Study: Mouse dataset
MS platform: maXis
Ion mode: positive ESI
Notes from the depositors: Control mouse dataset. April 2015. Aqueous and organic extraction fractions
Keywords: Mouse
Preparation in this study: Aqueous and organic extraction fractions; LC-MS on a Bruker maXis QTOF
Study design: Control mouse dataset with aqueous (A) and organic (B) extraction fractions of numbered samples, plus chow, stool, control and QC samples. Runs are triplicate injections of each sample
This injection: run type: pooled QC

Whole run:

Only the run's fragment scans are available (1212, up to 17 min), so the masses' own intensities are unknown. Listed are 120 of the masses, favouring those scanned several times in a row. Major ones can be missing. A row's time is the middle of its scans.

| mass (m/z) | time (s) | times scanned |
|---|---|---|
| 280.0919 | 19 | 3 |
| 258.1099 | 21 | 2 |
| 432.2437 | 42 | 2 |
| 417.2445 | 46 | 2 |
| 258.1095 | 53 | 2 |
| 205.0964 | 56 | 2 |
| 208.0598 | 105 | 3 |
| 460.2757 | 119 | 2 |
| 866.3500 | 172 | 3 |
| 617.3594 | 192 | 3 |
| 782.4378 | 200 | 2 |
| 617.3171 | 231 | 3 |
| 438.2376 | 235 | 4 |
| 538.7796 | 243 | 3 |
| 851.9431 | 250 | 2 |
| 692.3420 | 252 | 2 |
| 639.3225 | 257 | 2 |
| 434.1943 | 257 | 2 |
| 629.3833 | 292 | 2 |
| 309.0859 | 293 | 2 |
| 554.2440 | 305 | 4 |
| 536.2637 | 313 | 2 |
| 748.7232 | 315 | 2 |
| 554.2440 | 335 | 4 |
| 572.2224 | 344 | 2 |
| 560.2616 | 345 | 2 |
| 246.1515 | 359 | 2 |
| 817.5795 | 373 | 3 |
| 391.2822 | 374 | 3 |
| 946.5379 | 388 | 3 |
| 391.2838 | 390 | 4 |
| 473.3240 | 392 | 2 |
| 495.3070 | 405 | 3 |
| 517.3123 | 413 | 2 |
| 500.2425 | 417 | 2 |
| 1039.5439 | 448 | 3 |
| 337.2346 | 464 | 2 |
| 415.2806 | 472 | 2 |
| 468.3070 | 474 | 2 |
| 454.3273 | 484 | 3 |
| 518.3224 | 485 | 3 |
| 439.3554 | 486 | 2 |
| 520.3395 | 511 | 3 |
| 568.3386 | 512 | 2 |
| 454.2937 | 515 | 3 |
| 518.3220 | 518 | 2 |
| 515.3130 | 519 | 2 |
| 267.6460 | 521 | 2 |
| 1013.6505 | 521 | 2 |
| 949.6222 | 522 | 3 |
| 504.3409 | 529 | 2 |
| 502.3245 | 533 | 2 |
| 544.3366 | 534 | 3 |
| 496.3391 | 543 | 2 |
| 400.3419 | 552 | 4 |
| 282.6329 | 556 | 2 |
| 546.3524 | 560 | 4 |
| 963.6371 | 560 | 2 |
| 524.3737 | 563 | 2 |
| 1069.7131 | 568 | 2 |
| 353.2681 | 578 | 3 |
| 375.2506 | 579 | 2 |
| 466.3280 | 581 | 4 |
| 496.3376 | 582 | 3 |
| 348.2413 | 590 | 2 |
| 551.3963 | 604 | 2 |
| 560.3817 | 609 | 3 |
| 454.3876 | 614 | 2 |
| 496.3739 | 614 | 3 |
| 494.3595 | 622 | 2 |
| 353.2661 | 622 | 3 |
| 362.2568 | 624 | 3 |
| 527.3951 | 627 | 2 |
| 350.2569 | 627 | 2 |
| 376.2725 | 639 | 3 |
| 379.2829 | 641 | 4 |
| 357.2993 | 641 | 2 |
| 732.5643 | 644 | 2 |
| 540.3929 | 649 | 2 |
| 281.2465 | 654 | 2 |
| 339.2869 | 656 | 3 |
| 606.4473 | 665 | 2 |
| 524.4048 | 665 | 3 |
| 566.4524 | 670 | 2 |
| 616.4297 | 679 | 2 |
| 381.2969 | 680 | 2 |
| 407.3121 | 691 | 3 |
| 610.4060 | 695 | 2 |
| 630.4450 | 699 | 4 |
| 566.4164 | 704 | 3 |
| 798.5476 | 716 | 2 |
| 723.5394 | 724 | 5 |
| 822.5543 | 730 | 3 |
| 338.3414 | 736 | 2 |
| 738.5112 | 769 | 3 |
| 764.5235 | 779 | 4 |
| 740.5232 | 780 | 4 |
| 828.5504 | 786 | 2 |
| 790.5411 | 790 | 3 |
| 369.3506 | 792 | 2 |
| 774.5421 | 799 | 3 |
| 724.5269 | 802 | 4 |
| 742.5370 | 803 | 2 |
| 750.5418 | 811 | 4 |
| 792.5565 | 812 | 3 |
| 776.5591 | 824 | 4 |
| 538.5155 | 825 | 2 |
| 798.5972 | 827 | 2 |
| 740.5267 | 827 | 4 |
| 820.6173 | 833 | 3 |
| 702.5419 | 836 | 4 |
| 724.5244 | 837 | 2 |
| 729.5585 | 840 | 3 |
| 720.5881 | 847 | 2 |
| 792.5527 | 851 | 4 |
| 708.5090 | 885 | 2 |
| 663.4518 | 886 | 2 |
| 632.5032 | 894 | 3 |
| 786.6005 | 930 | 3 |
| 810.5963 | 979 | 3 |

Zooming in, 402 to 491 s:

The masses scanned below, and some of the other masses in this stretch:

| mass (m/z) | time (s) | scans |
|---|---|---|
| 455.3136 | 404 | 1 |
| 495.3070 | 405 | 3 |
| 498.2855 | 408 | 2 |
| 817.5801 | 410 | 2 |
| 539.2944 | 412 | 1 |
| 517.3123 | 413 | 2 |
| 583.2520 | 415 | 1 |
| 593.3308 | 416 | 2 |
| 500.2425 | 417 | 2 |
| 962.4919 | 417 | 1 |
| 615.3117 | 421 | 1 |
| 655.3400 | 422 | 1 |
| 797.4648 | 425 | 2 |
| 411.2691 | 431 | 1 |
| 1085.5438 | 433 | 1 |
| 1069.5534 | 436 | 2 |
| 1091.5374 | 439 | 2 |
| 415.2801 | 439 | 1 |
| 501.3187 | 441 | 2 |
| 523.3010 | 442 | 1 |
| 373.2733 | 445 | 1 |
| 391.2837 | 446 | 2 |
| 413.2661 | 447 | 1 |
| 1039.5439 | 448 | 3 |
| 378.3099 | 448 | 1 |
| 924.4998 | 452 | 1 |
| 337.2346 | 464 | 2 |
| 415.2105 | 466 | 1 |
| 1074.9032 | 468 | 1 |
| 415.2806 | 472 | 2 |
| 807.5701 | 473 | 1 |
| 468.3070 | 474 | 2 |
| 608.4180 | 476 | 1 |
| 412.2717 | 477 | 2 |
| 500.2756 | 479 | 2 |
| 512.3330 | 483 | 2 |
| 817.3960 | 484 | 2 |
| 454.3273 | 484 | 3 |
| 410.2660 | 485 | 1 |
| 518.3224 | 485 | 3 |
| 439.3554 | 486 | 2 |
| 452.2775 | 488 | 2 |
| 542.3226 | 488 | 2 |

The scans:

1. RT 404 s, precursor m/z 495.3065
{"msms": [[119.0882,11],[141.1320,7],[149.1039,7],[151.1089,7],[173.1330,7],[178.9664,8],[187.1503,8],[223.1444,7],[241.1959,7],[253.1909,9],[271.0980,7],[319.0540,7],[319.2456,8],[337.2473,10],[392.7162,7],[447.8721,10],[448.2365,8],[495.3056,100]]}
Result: Best ion formula, uncertain: C29H44NaO5+. Another ion of the same compound would help confirm this.

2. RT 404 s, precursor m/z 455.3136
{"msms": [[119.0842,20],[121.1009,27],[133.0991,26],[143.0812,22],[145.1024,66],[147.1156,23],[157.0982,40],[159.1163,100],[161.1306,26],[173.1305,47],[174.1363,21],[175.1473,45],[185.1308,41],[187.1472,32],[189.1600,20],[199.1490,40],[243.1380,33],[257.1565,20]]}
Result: Composition C29H43O4+; not identified further.
Peak formulas, by exact mass:
- 119.0842 C9H11+
- 121.1009 C9H13+
- 147.1156 C11H15+
- 159.1163 C12H15+
- 175.1473 C13H19+
- 185.1308 C14H17+
- 187.1472 C14H19+
- 199.1490 C15H19+
- 243.1380 C16H19O2+

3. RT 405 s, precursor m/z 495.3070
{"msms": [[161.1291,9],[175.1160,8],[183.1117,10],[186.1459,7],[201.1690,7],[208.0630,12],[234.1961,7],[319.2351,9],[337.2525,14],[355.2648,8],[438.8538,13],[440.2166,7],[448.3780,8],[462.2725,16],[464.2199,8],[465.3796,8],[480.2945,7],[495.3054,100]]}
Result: Best ion formula, uncertain: C29H44NaO5+. Another ion of the same compound would help confirm this.

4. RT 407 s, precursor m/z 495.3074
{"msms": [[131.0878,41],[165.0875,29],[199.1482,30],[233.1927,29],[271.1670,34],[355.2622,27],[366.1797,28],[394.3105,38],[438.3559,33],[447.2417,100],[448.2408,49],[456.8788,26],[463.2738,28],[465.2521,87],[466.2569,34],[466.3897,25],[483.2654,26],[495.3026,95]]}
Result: Best ion formula, uncertain: C29H44NaO5+. Another ion of the same compound would help confirm this. Much of the strong signal is not assigned to this ion.

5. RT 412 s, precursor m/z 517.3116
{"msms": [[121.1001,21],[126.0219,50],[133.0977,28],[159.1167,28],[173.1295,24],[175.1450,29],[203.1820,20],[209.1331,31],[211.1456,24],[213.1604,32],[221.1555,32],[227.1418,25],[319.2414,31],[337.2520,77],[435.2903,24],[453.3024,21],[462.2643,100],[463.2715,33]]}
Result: Best ion formula, uncertain: C30H45O7+. This scan alone may not settle the call.

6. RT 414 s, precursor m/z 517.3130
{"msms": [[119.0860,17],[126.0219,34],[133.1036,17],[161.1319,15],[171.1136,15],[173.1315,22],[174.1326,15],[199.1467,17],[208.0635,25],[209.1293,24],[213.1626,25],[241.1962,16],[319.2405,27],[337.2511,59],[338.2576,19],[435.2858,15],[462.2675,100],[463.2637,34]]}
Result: Best ion formula, uncertain: C30H45O7+. Much of the strong signal is not assigned to this ion.

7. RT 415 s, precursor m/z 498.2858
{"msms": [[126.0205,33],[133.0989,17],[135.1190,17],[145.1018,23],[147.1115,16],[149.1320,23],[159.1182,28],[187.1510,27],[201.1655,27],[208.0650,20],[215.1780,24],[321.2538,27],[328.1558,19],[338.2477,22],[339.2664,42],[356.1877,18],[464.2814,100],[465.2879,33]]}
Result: Best ion formula, uncertain: C26H44NO6S+.

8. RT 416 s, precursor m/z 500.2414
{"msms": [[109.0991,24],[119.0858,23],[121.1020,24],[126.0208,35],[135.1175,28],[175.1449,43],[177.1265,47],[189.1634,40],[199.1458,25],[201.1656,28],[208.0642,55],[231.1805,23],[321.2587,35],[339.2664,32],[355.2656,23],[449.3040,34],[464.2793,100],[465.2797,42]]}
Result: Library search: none. Formula: undetermined. Small ions: 135.1175 C10H15+, 119.0858 C9H11+.

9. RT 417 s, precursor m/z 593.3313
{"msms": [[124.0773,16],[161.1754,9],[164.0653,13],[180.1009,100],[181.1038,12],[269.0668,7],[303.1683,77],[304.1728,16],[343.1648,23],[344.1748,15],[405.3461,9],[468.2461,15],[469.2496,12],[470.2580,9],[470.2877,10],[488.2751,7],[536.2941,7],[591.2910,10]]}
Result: Likely formula C33H44N4O6 ([M+H]+, ion C33H45N4O6+).
Peak formulas, by exact mass:
- 161.1754 C7H21N4+
- 164.0653 C4H10N3O4+
- 180.1009 C10H14NO2+
- 269.0668 C13H9N4O3+
- 303.1683 C17H23N2O3+
- 343.1648 C19H23N2O4+
- 344.1748 C22H22N3O+
- 468.2461 C26H34N3O5+ (C7H11NO lost)
- 469.2496 C30H33N2O3+
- 470.2877 C28H40NO5+ (C5H5N3O lost)
Candidates for C33H44N4O6 [M+H]+, with the chance of each:
- Urobilinogen, CCC1=C(C)C(Cc2[nH]c(Cc3[nH]c(CC4NC(=O)C(C)=C4CC)c(C)c3CCC(=O)O)c(CCC(=O)O)c2C)NC1=O: 0.47
- CCC1=C(C)C(Cc2[nH]c(Cc3[nH]c(C=C4NC(=O)C(C)C4CC)c(C)c3CCC(=O)O)c(CCC(=O)O)c2C)NC1=O: 0.04
- CCC1=C(C)C(Cc2[nH]c(Cc3[nH]c(CC4NC(=O)C(CC)=C4C)c(C)c3CCC(=O)O)c(CCC(=O)O)c2C)NC1=O: 0.03
- none of these: 0.46

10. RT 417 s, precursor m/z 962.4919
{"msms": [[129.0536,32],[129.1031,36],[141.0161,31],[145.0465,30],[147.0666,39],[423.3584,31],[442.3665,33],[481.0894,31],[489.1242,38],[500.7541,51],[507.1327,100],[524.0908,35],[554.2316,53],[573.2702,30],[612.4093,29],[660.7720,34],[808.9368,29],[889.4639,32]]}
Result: Best ion formula, uncertain: C46H76NO20+.
Peak formulas, by exact mass:
- 129.0536 C6H9O3+
- 423.3584 C30H47O+
- 442.3665 C29H48NO2+
- 481.0894 C28H17O8+
- 554.2316 C27H38O12+•
- 573.2702 C24H45O15+
- 612.4093 C33H58NO9+
- 889.4639 C43H71NO18+•

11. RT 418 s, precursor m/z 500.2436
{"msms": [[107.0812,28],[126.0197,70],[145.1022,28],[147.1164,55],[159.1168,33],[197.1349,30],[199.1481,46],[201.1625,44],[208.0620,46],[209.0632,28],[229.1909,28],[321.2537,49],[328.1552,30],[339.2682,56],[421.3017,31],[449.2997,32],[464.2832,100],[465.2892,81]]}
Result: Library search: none. Formula: undetermined. Small ions: 159.1168 C12H15+, 147.1164 C11H15+.

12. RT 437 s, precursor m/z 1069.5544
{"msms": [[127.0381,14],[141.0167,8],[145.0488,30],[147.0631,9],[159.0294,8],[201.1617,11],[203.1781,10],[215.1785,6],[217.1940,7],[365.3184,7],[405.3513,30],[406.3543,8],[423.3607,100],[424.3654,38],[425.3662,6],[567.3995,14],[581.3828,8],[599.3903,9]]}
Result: [M+H]+ of C54H84O21; probably Soyasaponin bg, CC1=C(O)C(=O)CC(OC2CC(C)(C)CC3C4=CCC5C6(C)CCC(OC7OC(C(=O)O)C(O)C(O)C7OC7OC(CO)C(O)C(O)C7OC7OC(C)C(O)C(O)C7O)C(C)(CO)C6CCC5(C)C4(C)CCC23C)O1 or a near isomer.
Peak formulas, by exact mass:
- 127.0381 C6H7O3+
- 141.0167 C6H5O4+
- 145.0488 C6H9O4+
- 159.0294 C6H7O5+
- 201.1617 C15H21+
- 203.1781 C15H23+
- 215.1785 C16H23+
- 217.1940 C16H25+
- 365.3184 C27H41+
- 405.3513 C30H45+
- 423.3607 C30H47O+
- 599.3903 C36H55O7+

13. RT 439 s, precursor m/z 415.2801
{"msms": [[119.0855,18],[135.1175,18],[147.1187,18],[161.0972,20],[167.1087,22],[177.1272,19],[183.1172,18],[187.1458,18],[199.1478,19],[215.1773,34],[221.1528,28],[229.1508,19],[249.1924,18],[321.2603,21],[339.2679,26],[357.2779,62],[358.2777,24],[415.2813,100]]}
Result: [M+Na]+ of C24H40O4; a weak lead is Hyodeoxycholic acid, CC(CCC(=O)O)C1CCC2C3CC(O)C4CC(O)CCC4(C)C3CCC12C or something close to it.

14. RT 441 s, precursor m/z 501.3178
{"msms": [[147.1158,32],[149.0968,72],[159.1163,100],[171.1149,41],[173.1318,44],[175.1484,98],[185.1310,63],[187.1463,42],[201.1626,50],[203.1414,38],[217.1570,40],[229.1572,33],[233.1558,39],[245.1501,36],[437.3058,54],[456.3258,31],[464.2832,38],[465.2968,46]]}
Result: Composition C30H45O6+; not identified further.
Peak formulas, by exact mass:
- 147.1158 C11H15+
- 149.0968 C10H13O+
- 159.1163 C12H15+
- 173.1318 C13H17+
- 175.1484 C13H19+
- 185.1310 C14H17+
- 187.1463 C14H19+
- 201.1626 C15H21+
- 203.1414 C14H19O+
- 217.1570 C15H21O+
- 229.1572 C16H21O+
- 437.3058 C29H41O3+ (CH2O2 + H2O lost)
- 465.2968 C30H41O4+ (2 H2O lost)

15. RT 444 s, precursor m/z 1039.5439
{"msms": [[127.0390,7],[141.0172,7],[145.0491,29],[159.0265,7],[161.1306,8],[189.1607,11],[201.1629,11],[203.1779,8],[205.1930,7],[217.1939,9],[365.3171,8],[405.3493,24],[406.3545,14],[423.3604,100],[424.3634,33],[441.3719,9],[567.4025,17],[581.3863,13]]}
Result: [M+H]+ of C53H82O20; probably 3-Rha(1-2)Ara(1-2)GluA-22-DDMP Soyasaponenol B (NMR), CC1=C(O)C(=O)CC(OC2CC(C)(C)CC3C4=CCC5C6(C)CCC(OC7OC(C(=O)O)C(O)C(O)C7OC7OCC(O)C(O)C7OC7OC(C)C(O)C(O)C7O)C(C)(CO)C6CCC5(C)C4(C)CCC23C)O1 or a near isomer. Class: Organooxygen compounds.
Peak formulas, by exact mass:
- 127.0390 C6H7O3+
- 141.0172 C6H5O4+
- 145.0491 C6H9O4+
- 201.1629 C15H21+
- 203.1779 C15H23+
- 205.1930 C15H25+
- 217.1939 C16H25+
- 365.3171 C27H41+
- 405.3493 C30H45+
- 423.3604 C30H47O+
- 441.3719 C30H49O2+
- 581.3863 C29H57O11+

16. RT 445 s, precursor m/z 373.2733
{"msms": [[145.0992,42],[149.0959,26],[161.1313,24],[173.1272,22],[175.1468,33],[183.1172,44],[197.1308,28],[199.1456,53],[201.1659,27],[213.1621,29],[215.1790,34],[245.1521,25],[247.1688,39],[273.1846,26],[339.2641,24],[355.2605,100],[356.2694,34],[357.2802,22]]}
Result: Composition C24H37O3+; not identified further.

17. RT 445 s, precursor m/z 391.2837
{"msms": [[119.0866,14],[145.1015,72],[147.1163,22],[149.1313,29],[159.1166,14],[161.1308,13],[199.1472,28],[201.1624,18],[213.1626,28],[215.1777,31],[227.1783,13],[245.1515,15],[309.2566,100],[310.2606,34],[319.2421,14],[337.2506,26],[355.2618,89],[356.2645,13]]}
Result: 12-Ketolithocholic acid, C24H38O4, [M+H]+, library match (level 2). SMILES CC(CCC(=O)O)C1CCC2C3CCC4CC(O)CCC4(C)C3CC(=O)C12C.
Peak formulas, by exact mass:
- 145.1015 C11H13+
- 147.1163 C11H15+
- 149.1313 C11H17+
- 159.1166 C12H15+
- 161.1308 C12H17+
- 199.1472 C15H19+ (C9H20O4 lost)
- 201.1624 C15H21+ (C9H18O4 lost)
- 213.1626 C16H21+ (C8H18O4 lost)
- 215.1777 C16H23+ (C8H16O4 lost)
- 227.1783 C17H23+ (C7H16O4 lost)
- 245.1515 C16H21O2+ (C8H18O2 lost)
- 309.2566 C23H33+
- 319.2421 C24H31+
- 337.2506 C24H33O+ (3 H2O lost)
- 355.2618 C24H35O2+ (2 H2O lost)

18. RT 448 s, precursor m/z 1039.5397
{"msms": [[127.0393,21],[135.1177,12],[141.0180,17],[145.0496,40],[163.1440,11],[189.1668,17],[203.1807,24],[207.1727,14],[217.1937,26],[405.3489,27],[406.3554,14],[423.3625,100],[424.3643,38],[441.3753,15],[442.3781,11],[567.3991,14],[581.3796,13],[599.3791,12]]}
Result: Best ion formula, uncertain: C53H83O20+.
Peak formulas, by exact mass:
- 127.0393 C6H7O3+
- 141.0180 C6H5O4+
- 145.0496 C6H9O4+
- 207.1727 C14H23O+
- 217.1937 C16H25+
- 405.3489 C30H45+
- 406.3554 C30H46+•
- 423.3625 C30H47O+
- 442.3781 C30H50O2+•
- 581.3796 C36H53O6+
- 599.3791 C32H55O10+
Candidates for C53H82O20 [M+H]+, with the chance of each:
- 3-Rha(1-2)Ara(1-2)GluA-22-DDMP Soyasaponenol B (NMR), CC1=C(O)C(=O)CC(OC2CC(C)(C)CC3C4=CCC5C6(C)CCC(OC7OC(C(=O)O)C(O)C(O)C7OC7OCC(O)C(O)C7OC7OC(C)C(O)C(O)C7O)C(C)(CO)C6CCC5(C)C4(C)CCC23C)O1: 0.15
- none of these: 0.85

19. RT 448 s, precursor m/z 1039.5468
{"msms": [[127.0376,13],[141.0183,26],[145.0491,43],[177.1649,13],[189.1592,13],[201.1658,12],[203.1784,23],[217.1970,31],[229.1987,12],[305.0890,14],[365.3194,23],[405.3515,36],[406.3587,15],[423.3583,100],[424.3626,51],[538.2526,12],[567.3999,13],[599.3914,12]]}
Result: [M+H]+ of C53H82O20; probably 3-Rha(1-2)Ara(1-2)GluA-22-DDMP Soyasaponenol B (NMR), CC1=C(O)C(=O)CC(OC2CC(C)(C)CC3C4=CCC5C6(C)CCC(OC7OC(C(=O)O)C(O)C(O)C7OC7OCC(O)C(O)C7OC7OC(C)C(O)C(O)C7O)C(C)(CO)C6CCC5(C)C4(C)CCC23C)O1 or a near isomer.
Peak formulas, by exact mass:
- 127.0376 C6H7O3+
- 141.0183 C6H5O4+
- 145.0491 C6H9O4+
- 203.1784 C15H23+
- 365.3194 C27H41+
- 405.3515 C30H45+
- 406.3587 C30H46+•
- 423.3583 C30H47O+
- 599.3914 C36H55O7+

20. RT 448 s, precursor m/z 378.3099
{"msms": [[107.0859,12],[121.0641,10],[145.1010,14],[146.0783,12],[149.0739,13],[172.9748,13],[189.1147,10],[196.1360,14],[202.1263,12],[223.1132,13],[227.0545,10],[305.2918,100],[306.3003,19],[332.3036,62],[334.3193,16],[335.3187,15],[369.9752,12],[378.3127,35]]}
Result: Likely formula C22H39N3O2 ([M+H]+, ion C22H40N3O2+). Class: Carboxylic acids and derivatives. This scan alone may not settle the call.
Peak formulas, by exact mass:
- 107.0859 C8H11+
- 121.0641 C8H9O+
- 145.1010 C11H13+
- 189.1147 C12H15NO+•
- 305.2918 C20H37N2+ (C2H3NO2 lost)
- 332.3036 C21H38N3+ (CH2O2 lost)
- 334.3193 C21H40N3+ (CO2 lost)
- 378.3127 C22H40N3O2+ (precursor)
Candidates for C22H39N3O2 [M+H]+, with the chance of each:
- CCCCCCCCCCCCCCCC1NC(C(=O)O)Cc2[nH]cnc21 (in silico): 0.16
- none of these: 0.84

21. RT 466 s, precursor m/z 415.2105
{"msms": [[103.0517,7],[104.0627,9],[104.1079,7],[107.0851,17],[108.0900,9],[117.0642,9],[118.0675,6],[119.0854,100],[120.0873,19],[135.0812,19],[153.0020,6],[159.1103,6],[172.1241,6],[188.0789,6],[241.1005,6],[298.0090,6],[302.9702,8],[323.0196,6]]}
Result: Likely formula C24H30O6 ([M+H]+, ion C24H31O6+). This scan alone may not settle the call.
Peak formulas, by exact mass:
- 107.0851 C8H11+
- 119.0854 C9H11+
- 135.0812 C9H11O+

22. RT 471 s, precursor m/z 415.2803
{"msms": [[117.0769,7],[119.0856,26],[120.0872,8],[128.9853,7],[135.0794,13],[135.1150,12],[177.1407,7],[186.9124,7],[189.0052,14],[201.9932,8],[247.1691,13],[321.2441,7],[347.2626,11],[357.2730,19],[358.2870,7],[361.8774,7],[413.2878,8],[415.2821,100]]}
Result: Likely formula C24H40O4 ([M+Na]+, ion C24H40NaO4+).

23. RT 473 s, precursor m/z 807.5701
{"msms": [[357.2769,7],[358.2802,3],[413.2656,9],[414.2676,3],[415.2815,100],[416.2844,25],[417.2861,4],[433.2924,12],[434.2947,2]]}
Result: Appears at about the same time as scan 22, and together they fit one molecule, C24H40O4, as [M+Na]+ there and [2M+Na]+ here. So this ion is probably C48H80NaO8+.

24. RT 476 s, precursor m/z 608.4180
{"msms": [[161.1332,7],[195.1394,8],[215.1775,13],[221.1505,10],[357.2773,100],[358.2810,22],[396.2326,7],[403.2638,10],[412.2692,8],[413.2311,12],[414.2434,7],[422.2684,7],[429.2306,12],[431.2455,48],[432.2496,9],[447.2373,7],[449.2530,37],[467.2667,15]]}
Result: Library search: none. Formula: undetermined.

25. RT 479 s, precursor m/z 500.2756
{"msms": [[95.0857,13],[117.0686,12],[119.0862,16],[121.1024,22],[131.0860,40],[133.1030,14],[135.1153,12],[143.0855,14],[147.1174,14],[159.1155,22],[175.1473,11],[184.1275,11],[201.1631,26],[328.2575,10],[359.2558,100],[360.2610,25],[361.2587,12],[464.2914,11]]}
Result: [M+H]+ of LPE 20:5, C25H42NO7P (rule-based lipid annotation).
Peak formulas, by exact mass:
- 95.0857 C7H11+
- 117.0686 C9H9+
- 119.0862 C9H11+
- 131.0860 C10H11+
- 135.1153 C10H15+
- 143.0855 C11H11+
- 147.1174 C11H15+
- 159.1155 C12H15+
- 175.1473 C13H19+
- 201.1631 C15H21+
- 359.2558 C23H35O3+ (C2H8NO4P lost)

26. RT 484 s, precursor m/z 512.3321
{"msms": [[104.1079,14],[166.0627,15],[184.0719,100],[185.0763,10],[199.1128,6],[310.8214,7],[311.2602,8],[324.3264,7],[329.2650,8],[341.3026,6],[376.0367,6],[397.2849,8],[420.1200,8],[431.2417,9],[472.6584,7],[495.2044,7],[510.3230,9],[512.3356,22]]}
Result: Best ion formula, uncertain: C24H51NO8P+.
Peak formulas, by exact mass:
- 166.0627 C5H13NO3P+
- 324.3264 C21H42NO+ (C3H9O7P lost)
- 341.3026 C21H41O3+ (C3H10NO5P lost)
- 397.2849 C23H42O3P+
- 512.3356 C24H51NO8P+ (precursor)

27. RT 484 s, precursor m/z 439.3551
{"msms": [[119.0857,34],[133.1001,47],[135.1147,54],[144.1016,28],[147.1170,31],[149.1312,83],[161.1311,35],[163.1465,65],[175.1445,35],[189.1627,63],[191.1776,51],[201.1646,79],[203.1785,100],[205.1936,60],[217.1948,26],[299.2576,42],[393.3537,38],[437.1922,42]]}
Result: Composition C30H47O2+; not identified further.
Peak formulas, by exact mass:
- 119.0857 C9H11+
- 133.1001 C10H13+
- 147.1170 C11H15+
- 149.1312 C11H17+
- 161.1311 C12H17+
- 163.1465 C12H19+
- 189.1627 C14H21+
- 191.1776 C14H23+
- 201.1646 C15H21+
- 203.1785 C15H23+
- 205.1936 C15H25+
- 217.1948 C16H25+

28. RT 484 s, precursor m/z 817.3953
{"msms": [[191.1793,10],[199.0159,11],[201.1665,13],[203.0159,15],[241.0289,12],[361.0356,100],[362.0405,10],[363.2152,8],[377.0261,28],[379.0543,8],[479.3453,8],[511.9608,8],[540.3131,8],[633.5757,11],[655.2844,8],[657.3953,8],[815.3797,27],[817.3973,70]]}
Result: Best ion formula, uncertain: C41H62NaO15+.
Peak formulas, by exact mass:
- 191.1793 C14H23+
- 203.0159 C5H8NaO7+
- 479.3453 C30H48NaO3+
- 817.3973 C41H62NaO15+ (precursor)
Candidates for C41H62O15 [M+Na]+, with the chance of each:
- Betavulgaroside IV, CC1(C)CCC2(C(=O)O)CCC3(C)C(=CCC4C5(C)CCC(OC6OC(C(=O)O)C(O)C(OC(OCC(=O)O)C(O)C(=O)O)C6O)C(C)(C)C5CCC43C)C2C1: 0.21
- C=C1CCC2(C(=O)OC3OC(CO)C(O)C(O)C3O)CCC3(C)C(=CCC4C5(C)CCC(OC6OC(C(=O)O)C(O)C(O)C6O)C(C)(CO)C5CCC43C)C2C1: 0.03
- none of these: 0.76

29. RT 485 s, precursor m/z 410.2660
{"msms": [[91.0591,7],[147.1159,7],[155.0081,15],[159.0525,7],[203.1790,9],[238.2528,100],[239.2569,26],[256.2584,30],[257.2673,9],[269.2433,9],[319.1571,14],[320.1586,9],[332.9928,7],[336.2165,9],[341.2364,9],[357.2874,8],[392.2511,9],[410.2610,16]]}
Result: Likely formula C19H40NO6P ([M+H]+, ion C19H41NO6P+). This scan alone may not settle the call.
Peak formulas, by exact mass:
- 147.1159 C11H15+
- 203.1790 C15H23+
- 238.2528 C16H32N+ (C3H9O6P lost)
- 410.2610 C19H41NO6P+ (precursor)

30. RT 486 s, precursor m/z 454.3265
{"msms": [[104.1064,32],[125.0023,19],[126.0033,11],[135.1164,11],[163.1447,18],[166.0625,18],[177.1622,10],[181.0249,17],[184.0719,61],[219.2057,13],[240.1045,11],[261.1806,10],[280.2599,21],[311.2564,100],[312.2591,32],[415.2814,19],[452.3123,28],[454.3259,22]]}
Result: Tentatively the lipid LPC O-14:0 (C22H48NO6P, [M+H]+). This scan alone may not settle the call.
Peak formulas, by exact mass:
- 104.1064 C5H14NO+
- 135.1164 C10H15+
- 166.0625 C5H13NO3P+
- 177.1622 C13H21+
- 181.0249 C5H10O5P+
- 311.2564 C19H35O3+
- 454.3259 C22H49NO6P+ (precursor)

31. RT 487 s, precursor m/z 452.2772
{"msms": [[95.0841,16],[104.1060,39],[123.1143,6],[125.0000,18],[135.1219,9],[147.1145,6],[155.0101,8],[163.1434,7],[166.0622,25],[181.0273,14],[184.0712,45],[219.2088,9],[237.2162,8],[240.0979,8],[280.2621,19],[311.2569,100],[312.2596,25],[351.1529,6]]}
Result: Composition C21H43NO7P+; not identified further.
Peak formulas, by exact mass:
- 95.0841 C7H11+
- 104.1060 C5H14NO+
- 125.0000 C2H6O4P+
- 155.0101 C3H8O5P+
- 166.0622 C5H13NO3P+
- 219.2088 C16H27+
- 240.0979 C8H19NO5P+
- 280.2621 C18H34NO+ (C3H9O6P lost)
- 311.2569 C19H35O3+ (C2H8NO4P lost)
- 351.1529 C15H28O7P+ (C6H15N lost)

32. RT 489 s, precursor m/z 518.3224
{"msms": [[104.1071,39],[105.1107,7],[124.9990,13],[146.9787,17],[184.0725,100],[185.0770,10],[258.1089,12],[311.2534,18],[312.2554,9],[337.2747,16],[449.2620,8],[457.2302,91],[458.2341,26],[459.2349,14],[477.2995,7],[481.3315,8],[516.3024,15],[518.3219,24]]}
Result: Likely formula C26H48NO7P ([M+H]+, ion C26H49NO7P+).

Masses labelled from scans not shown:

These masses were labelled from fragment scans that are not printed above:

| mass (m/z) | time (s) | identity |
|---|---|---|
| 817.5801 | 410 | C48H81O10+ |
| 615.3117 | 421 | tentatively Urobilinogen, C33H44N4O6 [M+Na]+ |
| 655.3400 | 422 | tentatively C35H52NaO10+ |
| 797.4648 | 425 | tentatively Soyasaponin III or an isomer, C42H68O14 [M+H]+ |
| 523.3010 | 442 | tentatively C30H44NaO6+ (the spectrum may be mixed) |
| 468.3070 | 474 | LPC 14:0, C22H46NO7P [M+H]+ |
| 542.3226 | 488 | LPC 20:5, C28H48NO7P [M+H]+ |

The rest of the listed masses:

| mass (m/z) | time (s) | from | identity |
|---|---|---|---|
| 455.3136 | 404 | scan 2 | C29H43O4+ |
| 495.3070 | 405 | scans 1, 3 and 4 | tentatively C29H44NaO5+ |
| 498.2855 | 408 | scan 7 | tentatively C26H44NO6S+ |
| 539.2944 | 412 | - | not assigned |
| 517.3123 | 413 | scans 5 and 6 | tentatively C30H45O7+ |
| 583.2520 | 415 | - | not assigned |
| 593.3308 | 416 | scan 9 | probably C33H44N4O6 [M+H]+ |
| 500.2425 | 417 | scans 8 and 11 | not assigned |
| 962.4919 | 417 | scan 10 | tentatively C46H76NO20+ |
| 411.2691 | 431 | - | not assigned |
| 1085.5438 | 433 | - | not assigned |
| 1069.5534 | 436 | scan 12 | likely Soyasaponin bg or an isomer, C54H84O21 [M+H]+ |
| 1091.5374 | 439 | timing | probably [M+Na]+ of the molecule that gives 1069.5534 (likely Soyasaponin bg or an isomer) |
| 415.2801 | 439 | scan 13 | tentatively Hyodeoxycholic acid or an isomer, C24H40O4 [M+Na]+ |
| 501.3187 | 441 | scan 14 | C30H45O6+ |
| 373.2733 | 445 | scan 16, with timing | probably [M+H-H2O]+ of the molecule that gives 391.2837 (putatively 12-Ketolithocholic acid) |
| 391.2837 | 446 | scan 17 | putatively 12-Ketolithocholic acid, C24H38O4 [M+H]+ |
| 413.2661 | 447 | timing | probably [M+Na]+ of the molecule that gives 391.2837 (putatively 12-Ketolithocholic acid) |
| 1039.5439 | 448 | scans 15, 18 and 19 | likely 3-Rha(1-2)Ara(1-2)GluA-22-DDMP Soyasaponenol B (NMR) or an isomer, C53H82O20 [M+H]+ |
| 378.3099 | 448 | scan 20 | probably C22H39N3O2 [M+H]+ |
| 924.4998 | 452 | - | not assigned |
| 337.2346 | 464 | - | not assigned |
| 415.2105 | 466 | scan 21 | probably C24H30O6 [M+H]+ |
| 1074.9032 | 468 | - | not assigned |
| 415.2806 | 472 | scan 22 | probably C24H40O4 [M+Na]+ |
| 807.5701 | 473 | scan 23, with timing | probably [2M+Na]+ of the molecule that gives 415.2806 (C24H40O4) |
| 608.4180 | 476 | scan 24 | not assigned |
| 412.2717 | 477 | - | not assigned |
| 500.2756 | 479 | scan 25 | LPE 20:5, C25H42NO7P [M+H]+ |
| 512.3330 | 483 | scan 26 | tentatively C24H51NO8P+ |
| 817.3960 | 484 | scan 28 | tentatively C41H62NaO15+ |
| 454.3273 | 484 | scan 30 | tentatively LPC O-14:0, C22H48NO6P [M+H]+ |
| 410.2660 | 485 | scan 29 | probably C19H40NO6P [M+H]+ |
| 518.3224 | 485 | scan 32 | probably C26H48NO7P [M+H]+ |
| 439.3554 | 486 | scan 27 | C30H47O2+ |
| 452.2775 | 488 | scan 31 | C21H43NO7P+ |

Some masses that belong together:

- At 436 s, 2 masses probably come from one molecule, likely Soyasaponin bg or an isomer (C54H84O21): 1069.5534 [M+H]+ and 1091.5374 [M+Na]+.
- At 446 s, 3 masses probably come from one molecule, putatively 12-Ketolithocholic acid (C24H38O4): 391.2837 [M+H]+, 413.2661 [M+Na]+ and 373.2733 [M+H-H2O]+.
- At 472 s, 2 masses probably come from one molecule, C24H40O4: 415.2806 [M+Na]+ and 807.5701 [2M+Na]+.